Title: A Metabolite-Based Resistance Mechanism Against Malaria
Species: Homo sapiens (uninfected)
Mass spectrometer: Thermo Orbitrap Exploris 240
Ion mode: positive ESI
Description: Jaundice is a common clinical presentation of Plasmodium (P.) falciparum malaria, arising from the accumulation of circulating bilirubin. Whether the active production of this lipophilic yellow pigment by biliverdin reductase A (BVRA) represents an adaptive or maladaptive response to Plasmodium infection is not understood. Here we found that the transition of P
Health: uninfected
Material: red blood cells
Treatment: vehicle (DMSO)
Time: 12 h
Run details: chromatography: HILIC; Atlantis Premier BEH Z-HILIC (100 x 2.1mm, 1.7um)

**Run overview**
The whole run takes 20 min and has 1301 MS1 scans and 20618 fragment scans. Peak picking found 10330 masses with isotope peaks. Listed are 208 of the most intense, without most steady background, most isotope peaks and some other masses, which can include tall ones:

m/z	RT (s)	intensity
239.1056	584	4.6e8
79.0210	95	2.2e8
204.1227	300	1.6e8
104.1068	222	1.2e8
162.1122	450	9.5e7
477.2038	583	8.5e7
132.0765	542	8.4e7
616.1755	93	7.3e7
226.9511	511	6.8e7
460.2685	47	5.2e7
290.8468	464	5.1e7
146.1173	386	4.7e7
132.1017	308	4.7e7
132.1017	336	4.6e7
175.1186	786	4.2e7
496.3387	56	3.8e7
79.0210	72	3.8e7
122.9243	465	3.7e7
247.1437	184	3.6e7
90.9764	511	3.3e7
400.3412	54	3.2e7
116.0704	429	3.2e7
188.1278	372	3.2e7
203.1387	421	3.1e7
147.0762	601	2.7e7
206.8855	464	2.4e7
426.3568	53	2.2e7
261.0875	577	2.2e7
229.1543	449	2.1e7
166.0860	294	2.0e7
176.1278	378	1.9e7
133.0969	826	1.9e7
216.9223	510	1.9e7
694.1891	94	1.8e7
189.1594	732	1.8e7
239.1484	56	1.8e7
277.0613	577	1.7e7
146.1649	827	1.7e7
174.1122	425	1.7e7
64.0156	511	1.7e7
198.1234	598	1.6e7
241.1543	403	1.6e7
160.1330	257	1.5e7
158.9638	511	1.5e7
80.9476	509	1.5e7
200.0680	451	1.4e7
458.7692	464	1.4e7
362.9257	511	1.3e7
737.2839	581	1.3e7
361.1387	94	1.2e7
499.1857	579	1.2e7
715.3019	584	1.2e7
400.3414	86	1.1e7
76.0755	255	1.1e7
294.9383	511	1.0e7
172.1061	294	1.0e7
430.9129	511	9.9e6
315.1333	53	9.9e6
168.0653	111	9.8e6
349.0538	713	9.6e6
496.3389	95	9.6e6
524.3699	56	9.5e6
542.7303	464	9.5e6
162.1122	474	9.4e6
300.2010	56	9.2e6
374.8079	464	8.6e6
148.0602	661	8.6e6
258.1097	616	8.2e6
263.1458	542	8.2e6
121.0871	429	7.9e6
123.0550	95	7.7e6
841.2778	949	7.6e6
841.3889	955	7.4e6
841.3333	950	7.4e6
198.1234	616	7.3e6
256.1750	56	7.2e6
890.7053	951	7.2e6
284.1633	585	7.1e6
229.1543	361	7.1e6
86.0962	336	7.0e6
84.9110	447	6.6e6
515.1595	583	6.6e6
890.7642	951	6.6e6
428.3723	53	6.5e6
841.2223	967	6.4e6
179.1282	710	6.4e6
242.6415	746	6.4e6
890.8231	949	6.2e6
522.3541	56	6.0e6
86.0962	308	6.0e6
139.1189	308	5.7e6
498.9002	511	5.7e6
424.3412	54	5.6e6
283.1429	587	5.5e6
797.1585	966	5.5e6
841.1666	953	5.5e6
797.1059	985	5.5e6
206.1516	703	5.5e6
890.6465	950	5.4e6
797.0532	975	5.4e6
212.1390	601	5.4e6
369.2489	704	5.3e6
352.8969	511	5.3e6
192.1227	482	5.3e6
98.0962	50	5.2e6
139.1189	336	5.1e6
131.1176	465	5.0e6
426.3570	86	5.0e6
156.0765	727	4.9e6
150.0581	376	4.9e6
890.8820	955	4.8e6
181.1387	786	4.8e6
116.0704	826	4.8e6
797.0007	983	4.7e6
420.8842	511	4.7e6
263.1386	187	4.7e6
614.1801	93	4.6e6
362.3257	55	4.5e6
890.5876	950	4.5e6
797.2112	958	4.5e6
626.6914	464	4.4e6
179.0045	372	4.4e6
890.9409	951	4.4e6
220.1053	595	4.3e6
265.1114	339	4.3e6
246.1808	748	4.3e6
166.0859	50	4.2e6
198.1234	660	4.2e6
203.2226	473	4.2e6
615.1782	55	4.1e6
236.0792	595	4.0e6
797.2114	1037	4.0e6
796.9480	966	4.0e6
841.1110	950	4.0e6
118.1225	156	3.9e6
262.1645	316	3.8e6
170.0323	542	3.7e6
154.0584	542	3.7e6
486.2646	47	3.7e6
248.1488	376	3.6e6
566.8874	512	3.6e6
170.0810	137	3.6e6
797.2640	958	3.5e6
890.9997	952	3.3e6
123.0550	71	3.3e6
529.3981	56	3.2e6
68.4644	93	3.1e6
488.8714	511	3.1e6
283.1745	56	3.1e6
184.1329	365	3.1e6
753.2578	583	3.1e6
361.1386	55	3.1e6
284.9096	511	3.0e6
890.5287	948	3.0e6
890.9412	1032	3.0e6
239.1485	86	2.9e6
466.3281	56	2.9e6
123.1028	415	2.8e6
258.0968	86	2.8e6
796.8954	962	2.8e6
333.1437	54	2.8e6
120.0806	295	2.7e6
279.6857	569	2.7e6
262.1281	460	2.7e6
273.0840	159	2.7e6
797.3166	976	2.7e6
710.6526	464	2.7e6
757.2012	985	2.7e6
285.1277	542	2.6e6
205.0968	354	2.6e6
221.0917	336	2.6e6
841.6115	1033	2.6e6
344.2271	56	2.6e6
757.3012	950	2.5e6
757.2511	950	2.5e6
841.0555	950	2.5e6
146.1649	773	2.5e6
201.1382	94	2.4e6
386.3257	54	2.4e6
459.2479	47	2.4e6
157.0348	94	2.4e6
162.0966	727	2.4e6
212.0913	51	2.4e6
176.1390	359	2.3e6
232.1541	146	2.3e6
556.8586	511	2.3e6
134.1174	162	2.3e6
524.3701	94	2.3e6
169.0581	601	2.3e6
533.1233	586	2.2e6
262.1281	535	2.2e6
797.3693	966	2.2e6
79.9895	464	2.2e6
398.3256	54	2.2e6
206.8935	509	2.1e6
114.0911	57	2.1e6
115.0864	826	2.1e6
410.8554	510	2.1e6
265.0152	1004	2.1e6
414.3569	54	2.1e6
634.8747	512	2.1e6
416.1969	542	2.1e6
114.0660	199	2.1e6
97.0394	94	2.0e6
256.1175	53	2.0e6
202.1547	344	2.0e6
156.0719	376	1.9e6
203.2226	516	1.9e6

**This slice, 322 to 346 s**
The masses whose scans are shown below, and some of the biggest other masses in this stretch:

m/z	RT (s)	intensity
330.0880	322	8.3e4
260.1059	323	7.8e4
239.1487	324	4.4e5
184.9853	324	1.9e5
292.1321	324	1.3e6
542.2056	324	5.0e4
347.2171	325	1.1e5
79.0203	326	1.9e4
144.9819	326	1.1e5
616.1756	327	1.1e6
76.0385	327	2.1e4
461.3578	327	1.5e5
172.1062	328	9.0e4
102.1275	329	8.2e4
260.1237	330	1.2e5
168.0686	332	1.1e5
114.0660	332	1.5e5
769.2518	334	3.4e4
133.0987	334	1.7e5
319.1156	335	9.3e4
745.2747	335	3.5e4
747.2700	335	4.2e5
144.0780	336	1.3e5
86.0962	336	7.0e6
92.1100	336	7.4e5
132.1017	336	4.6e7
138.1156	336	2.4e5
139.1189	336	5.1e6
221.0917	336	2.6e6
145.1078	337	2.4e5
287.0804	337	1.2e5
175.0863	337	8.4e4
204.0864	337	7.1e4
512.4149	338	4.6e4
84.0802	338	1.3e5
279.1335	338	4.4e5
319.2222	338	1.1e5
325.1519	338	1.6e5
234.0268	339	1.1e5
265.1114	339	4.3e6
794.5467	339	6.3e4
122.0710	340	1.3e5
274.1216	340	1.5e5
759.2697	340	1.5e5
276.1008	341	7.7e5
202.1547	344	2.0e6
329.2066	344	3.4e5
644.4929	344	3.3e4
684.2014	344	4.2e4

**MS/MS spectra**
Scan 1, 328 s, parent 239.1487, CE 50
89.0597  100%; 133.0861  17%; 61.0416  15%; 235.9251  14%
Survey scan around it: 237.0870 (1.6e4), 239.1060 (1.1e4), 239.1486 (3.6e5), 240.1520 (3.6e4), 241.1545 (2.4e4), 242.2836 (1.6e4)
[M+H]+ of C10H22O6; best candidate, uncertain: pentaethylene glycol, OCCOCCOCCOCCOCCO.
Ranked candidates for C10H22O6 [M+H]+:
pentaethylene glycol, OCCOCCOCCOCCOCCO 0.59
none of these 0.41

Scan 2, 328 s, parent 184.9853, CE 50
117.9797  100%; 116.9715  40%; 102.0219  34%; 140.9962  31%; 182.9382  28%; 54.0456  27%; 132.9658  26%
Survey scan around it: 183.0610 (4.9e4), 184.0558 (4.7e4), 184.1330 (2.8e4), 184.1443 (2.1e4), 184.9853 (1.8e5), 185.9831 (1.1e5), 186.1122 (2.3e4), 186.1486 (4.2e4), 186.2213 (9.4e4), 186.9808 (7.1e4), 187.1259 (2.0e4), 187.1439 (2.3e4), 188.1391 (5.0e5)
Reads as inorganic or metal-containing ion.

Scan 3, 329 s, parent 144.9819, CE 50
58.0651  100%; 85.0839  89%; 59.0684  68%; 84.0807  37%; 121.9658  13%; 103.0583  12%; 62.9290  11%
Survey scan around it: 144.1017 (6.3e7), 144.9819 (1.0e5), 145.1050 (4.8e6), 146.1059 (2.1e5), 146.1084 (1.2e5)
Reads as inorganic or metal-containing ion. This scan alone may not settle the call. The spectrum may be mixed.

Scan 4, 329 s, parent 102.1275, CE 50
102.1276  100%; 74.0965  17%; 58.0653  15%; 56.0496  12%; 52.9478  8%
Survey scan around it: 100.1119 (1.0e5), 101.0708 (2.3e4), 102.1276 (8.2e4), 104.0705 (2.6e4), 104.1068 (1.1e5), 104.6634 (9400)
Neutral losses: C2H4 to 74.0965. Likely formula C6H15N ([M+H]+, ion C6H16N+).
Ranked candidates for C6H15N [M+H]+:
Triethylamine, CCN(CC)CC 0.41
hexylamine, CCCCCCN 0.21
1,3-Dimethylbutylamine, CC(C)CC(C)N 0.06
none of these 0.32

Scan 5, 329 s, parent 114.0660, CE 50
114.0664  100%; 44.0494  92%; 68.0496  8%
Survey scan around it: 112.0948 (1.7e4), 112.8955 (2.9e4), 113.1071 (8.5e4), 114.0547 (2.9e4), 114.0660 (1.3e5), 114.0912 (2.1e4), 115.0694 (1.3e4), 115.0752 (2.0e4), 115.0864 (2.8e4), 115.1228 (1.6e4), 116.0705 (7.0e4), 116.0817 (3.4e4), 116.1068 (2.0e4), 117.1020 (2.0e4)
Likely formula C4H7N3O ([M+H]+, ion C4H8N3O+).
Ranked candidates for C4H7N3O [M+H]+:
Creatinine, CN1CC(=O)NC1=N 0.41
none of these 0.59

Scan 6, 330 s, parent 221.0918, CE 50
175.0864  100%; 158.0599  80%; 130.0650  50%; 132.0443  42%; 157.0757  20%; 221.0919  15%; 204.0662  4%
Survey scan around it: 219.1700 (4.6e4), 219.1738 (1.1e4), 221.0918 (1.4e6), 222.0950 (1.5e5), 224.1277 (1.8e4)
Neutral losses: CH2O2 to 175.0864, CH2O2 + H2O to 157.0757. [M+H]+ of C11H12N2O3; best candidate, uncertain: Oxindolylalanine, NC(CC1C(=O)Nc2ccccc21)C(=O)O.
Ranked candidates for C11H12N2O3 [M+H]+:
Oxindolylalanine, NC(CC1C(=O)Nc2ccccc21)C(=O)O 0.64
O=C(O)C1CC2c3ccccc3NOC2N1 0.04
2-(3-amino-2-oxo-3,4-dihydro-1H-quinolin-4-yl)acetic acid, NC1C(=O)Nc2ccccc2C1CC(=O)O 0.04
O=C(O)C1CC2(O)c3ccccc3NC2N1 0.03
none of these 0.25

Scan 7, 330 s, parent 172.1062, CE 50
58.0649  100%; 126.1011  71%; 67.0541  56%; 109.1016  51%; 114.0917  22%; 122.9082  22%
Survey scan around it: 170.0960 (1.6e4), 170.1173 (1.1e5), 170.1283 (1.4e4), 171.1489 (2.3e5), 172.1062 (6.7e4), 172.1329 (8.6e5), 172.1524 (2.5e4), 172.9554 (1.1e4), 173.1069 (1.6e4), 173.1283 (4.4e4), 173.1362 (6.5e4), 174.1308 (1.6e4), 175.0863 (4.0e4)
Neutral losses: CH2O2 to 126.1011. Fragments with one fitting formula: 67.0541 C5H7+, 58.0649 C3H8N+. No confident formula. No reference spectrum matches. The spectrum may be mixed.

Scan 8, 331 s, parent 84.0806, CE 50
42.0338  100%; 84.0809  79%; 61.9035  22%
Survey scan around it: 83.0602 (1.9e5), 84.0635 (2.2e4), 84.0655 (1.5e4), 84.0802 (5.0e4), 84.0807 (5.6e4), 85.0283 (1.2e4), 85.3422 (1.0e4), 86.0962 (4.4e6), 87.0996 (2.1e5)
Neutral losses: C3H6 to 42.0338. Composition C5H10N+; not identified further. This scan alone may not settle the call. The spectrum may be mixed.

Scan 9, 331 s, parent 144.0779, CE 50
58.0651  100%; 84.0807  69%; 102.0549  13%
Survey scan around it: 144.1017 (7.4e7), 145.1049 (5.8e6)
Likely formula C8H11N ([M+Na]+, ion C8H11NNa+). Another ion of the same compound would help confirm this. The spectrum may be mixed.

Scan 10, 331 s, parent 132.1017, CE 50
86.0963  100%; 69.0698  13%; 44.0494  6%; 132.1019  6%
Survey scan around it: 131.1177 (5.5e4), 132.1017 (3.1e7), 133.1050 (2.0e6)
Neutral losses: CH2O2 to 86.0963. [M+H]+ of C6H13NO2; probably Leucine, CC(C)CC(N)C(=O)O or a near isomer. Class: Carboxylic acids and derivatives.

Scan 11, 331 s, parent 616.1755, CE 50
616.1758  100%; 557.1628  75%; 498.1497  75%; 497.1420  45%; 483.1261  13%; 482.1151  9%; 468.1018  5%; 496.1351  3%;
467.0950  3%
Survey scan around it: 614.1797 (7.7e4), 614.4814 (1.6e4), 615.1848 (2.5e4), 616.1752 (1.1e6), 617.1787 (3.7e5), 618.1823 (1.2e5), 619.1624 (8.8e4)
Candidate ion formulas, none certain: C28H30N3O13+, score 0.09. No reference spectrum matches.

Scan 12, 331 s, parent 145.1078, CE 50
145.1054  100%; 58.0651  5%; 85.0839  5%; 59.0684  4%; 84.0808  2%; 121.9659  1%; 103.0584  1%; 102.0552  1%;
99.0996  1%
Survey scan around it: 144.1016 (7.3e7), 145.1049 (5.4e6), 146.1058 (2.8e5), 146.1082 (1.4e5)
Fragments with one fitting formula: 84.0808 C5H10N+, 58.0651 C3H8N+. Commonly read as 84.0808 (lysine or pipecolate immonium), though other structures fit. No confident formula. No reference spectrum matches.

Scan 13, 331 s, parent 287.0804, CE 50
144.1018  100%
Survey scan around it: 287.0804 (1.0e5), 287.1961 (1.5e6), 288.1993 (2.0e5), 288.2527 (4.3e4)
Best ion formula, uncertain: C9H21O6P2+. This scan alone may not settle the call. Much of the strong signal is not assigned to this ion. The spectrum may be mixed.

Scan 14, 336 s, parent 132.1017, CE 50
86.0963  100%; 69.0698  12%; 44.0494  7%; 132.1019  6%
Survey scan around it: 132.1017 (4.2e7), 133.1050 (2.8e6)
Neutral losses: CH2O2 to 86.0963. [M+H]+ of C6H13NO2; probably Leucine, CC(C)CC(N)C(=O)O or a near isomer.
Ranked candidates for C6H13NO2 [M+H]+:
Leucine, CC(C)CC(N)C(=O)O 0.41
none of these 0.59

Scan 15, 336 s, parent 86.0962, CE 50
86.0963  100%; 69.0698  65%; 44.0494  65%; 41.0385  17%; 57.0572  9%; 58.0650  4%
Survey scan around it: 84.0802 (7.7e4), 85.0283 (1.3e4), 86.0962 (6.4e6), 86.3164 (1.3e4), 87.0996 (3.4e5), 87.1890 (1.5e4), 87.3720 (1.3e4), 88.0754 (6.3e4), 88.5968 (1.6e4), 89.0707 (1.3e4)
Appears at about the same time as scan 10, whose fragments include this mass, so it may be a piece broken off in the ion source. From this scan alone: Composition C5H12N+; not identified further. Possibly formed in the source.

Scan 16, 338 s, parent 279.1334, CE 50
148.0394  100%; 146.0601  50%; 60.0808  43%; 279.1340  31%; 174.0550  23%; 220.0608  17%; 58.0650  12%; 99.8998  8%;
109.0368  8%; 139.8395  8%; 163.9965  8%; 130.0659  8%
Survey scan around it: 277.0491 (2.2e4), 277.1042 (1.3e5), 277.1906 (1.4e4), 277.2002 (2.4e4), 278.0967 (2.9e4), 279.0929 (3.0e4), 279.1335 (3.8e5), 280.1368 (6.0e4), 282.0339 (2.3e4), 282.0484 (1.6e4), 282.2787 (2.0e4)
Best ion formula, uncertain: C14H19N2O4+.

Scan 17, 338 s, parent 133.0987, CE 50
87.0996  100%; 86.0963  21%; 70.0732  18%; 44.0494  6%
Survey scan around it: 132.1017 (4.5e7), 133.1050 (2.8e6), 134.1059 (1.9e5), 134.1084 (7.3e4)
Fragments with one fitting formula: 86.0963 C5H12N+, 44.0494 C2H6N+. Commonly read as 86.0963 (leucine or isoleucine immonium), though other structures fit. No confident formula. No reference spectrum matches. The spectrum may be mixed.

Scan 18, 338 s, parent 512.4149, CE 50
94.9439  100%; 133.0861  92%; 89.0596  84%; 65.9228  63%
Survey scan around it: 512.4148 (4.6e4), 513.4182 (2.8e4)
Likely formula C26H54O8 ([M+NH4]+, ion C26H58NO8+).
Ranked candidates for C26H54O8 [M+NH4]+:
Dodecylheptaglycol, CCCCCCCCCCCCOCCOCCOCCOCCOCCOCCOCCO 0.42
CCCCCCOCCOCCOCCOCCOCCOCCOCCOCCCCCC 0.10
CCCCCCCOCCOCCOCCOCCOCCOCCOCCOCCCCC 0.08
none of these 0.40

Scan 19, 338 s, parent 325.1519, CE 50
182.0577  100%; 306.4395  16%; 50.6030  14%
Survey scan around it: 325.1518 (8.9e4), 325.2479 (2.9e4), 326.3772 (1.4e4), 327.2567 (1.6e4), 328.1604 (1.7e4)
Best ion formula, uncertain: C14H26KN2O4+. Another ion of the same compound would help confirm this.

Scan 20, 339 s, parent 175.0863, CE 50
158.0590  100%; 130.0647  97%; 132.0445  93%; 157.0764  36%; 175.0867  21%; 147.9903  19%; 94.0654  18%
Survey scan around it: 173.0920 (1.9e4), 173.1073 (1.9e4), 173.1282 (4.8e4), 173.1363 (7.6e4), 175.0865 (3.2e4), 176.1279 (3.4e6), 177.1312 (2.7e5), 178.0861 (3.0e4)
Elutes with scan 6, whose fragments include this mass, so it may be a piece formed before the scan. Without that clue: Composition C10H11N2O+; not identified further. Possibly formed in the source.

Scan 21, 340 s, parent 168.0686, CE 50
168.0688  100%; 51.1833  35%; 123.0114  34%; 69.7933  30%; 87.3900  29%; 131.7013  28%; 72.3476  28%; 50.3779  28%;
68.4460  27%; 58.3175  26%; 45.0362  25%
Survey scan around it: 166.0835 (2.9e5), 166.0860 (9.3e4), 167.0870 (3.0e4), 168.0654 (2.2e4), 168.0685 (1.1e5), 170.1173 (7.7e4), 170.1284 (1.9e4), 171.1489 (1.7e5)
Neutral losses: C2H7N to 123.0114. Composition C5H14NO3S+; not identified further. This scan alone may not settle the call. Much of the strong signal is not assigned to this ion.

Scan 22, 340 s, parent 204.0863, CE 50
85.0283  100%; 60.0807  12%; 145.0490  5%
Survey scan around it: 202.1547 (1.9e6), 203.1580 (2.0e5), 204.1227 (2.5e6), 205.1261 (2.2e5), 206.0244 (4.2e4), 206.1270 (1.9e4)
Composition C8H14NO5+; not identified further.

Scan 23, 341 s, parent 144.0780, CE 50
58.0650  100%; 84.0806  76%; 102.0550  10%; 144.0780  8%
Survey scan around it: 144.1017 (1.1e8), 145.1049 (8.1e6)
Best ion formula, uncertain: C8H11NNa+. Another ion of the same compound would help confirm this. The spectrum may be mixed.

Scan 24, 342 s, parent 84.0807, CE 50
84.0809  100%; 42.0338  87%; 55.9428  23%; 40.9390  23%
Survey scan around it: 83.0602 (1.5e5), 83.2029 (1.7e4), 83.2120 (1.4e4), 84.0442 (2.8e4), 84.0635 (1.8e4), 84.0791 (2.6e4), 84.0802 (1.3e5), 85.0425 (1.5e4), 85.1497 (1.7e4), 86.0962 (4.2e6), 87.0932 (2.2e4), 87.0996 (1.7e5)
Neutral losses: C3H6 to 42.0338. Likely formula C5H9N ([M+H]+, ion C5H10N+).
Ranked candidates for C5H9N [M+H]+:
Pentanenitrile, CCCCC#N 0.21
none of these 0.79

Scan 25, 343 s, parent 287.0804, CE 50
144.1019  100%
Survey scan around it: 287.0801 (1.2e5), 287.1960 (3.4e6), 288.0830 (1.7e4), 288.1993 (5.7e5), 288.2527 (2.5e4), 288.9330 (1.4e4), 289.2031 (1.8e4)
Best ion formula, uncertain: C9H21O6P2+. This scan alone may not settle the call. Much of the strong signal is not assigned to this ion. The spectrum may be mixed.

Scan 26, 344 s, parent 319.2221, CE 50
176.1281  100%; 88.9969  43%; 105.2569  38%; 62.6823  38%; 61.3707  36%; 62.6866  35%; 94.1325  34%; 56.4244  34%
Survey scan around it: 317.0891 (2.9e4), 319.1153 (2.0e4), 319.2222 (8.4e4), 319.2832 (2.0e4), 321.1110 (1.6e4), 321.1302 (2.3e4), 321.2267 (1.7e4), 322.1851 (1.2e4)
Best ion formula, uncertain: C15H31N2O5+. Much of the strong signal is not assigned to this ion.

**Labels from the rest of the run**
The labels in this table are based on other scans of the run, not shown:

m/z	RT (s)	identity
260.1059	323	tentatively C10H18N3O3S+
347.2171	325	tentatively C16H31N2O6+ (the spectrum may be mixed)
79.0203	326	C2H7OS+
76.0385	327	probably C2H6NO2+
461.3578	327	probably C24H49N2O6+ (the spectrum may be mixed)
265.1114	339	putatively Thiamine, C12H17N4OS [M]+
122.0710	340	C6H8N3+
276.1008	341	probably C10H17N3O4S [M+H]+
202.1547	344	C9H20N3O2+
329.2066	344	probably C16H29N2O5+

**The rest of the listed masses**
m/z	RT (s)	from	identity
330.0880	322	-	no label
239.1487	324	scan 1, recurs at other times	tentatively pentaethylene glycol, C10H22O6 [M+H]+, usually a lab contaminant (perhaps background, or a peak's tail)
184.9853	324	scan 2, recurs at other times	probably an inorganic or metal-containing ion (perhaps background, or a peak's tail)
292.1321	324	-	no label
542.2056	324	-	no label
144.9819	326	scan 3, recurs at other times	probably an inorganic or metal-containing ion (perhaps background, or a peak's tail)
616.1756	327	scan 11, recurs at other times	no label (perhaps background, or a peak's tail)
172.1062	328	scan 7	no label
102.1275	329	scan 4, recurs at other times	probably C6H15N [M+H]+ (perhaps background, or a peak's tail)
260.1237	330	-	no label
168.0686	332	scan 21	probably C5H14NO3S+ (the spectrum may be mixed)
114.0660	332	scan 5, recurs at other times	probably C4H7N3O [M+H]+ (perhaps background, or a peak's tail)
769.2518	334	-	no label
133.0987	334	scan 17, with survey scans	probably an isotope peak of 132.1017
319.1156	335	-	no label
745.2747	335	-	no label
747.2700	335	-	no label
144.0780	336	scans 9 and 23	probably C8H11N [M+Na]+ (the spectrum may be mixed)
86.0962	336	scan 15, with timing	C5H12N+, probably an in-source fragment of the molecule that gives 132.1017 (likely Leucine or an isomer)
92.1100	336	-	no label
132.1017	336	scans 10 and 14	likely Leucine or an isomer, C6H13NO2 [M+H]+
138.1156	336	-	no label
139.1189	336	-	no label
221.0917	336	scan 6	tentatively Oxindolylalanine, C11H12N2O3 [M+H]+
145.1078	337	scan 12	no label
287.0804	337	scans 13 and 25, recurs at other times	tentatively C9H21O6P2+ (the spectrum may be mixed) (perhaps background, or a peak's tail)
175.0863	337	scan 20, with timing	C10H11N2O+, probably an in-source fragment of the molecule that gives 221.0917 (tentatively Oxindolylalanine)
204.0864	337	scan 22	C8H14NO5+
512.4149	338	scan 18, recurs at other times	probably C26H54O8 [M+NH4]+ (perhaps background, or a peak's tail)
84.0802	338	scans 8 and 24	probably C5H9N [M+H]+
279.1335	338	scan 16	tentatively C14H19N2O4+
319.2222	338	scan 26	tentatively C15H31N2O5+ (the spectrum may be mixed)
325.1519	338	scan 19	tentatively C14H26KN2O4+
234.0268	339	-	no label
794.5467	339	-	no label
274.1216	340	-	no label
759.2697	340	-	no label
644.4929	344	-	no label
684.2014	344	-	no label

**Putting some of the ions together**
- At 336 s, 2 masses probably come from one molecule, likely Leucine or an isomer (C6H13NO2): 132.1017 [M+H]+ and 86.0962 fragment.
- At 336 s, 2 masses probably come from one molecule, tentatively Oxindolylalanine (C11H12N2O3): 221.0917 [M+H]+ and 175.0863 fragment.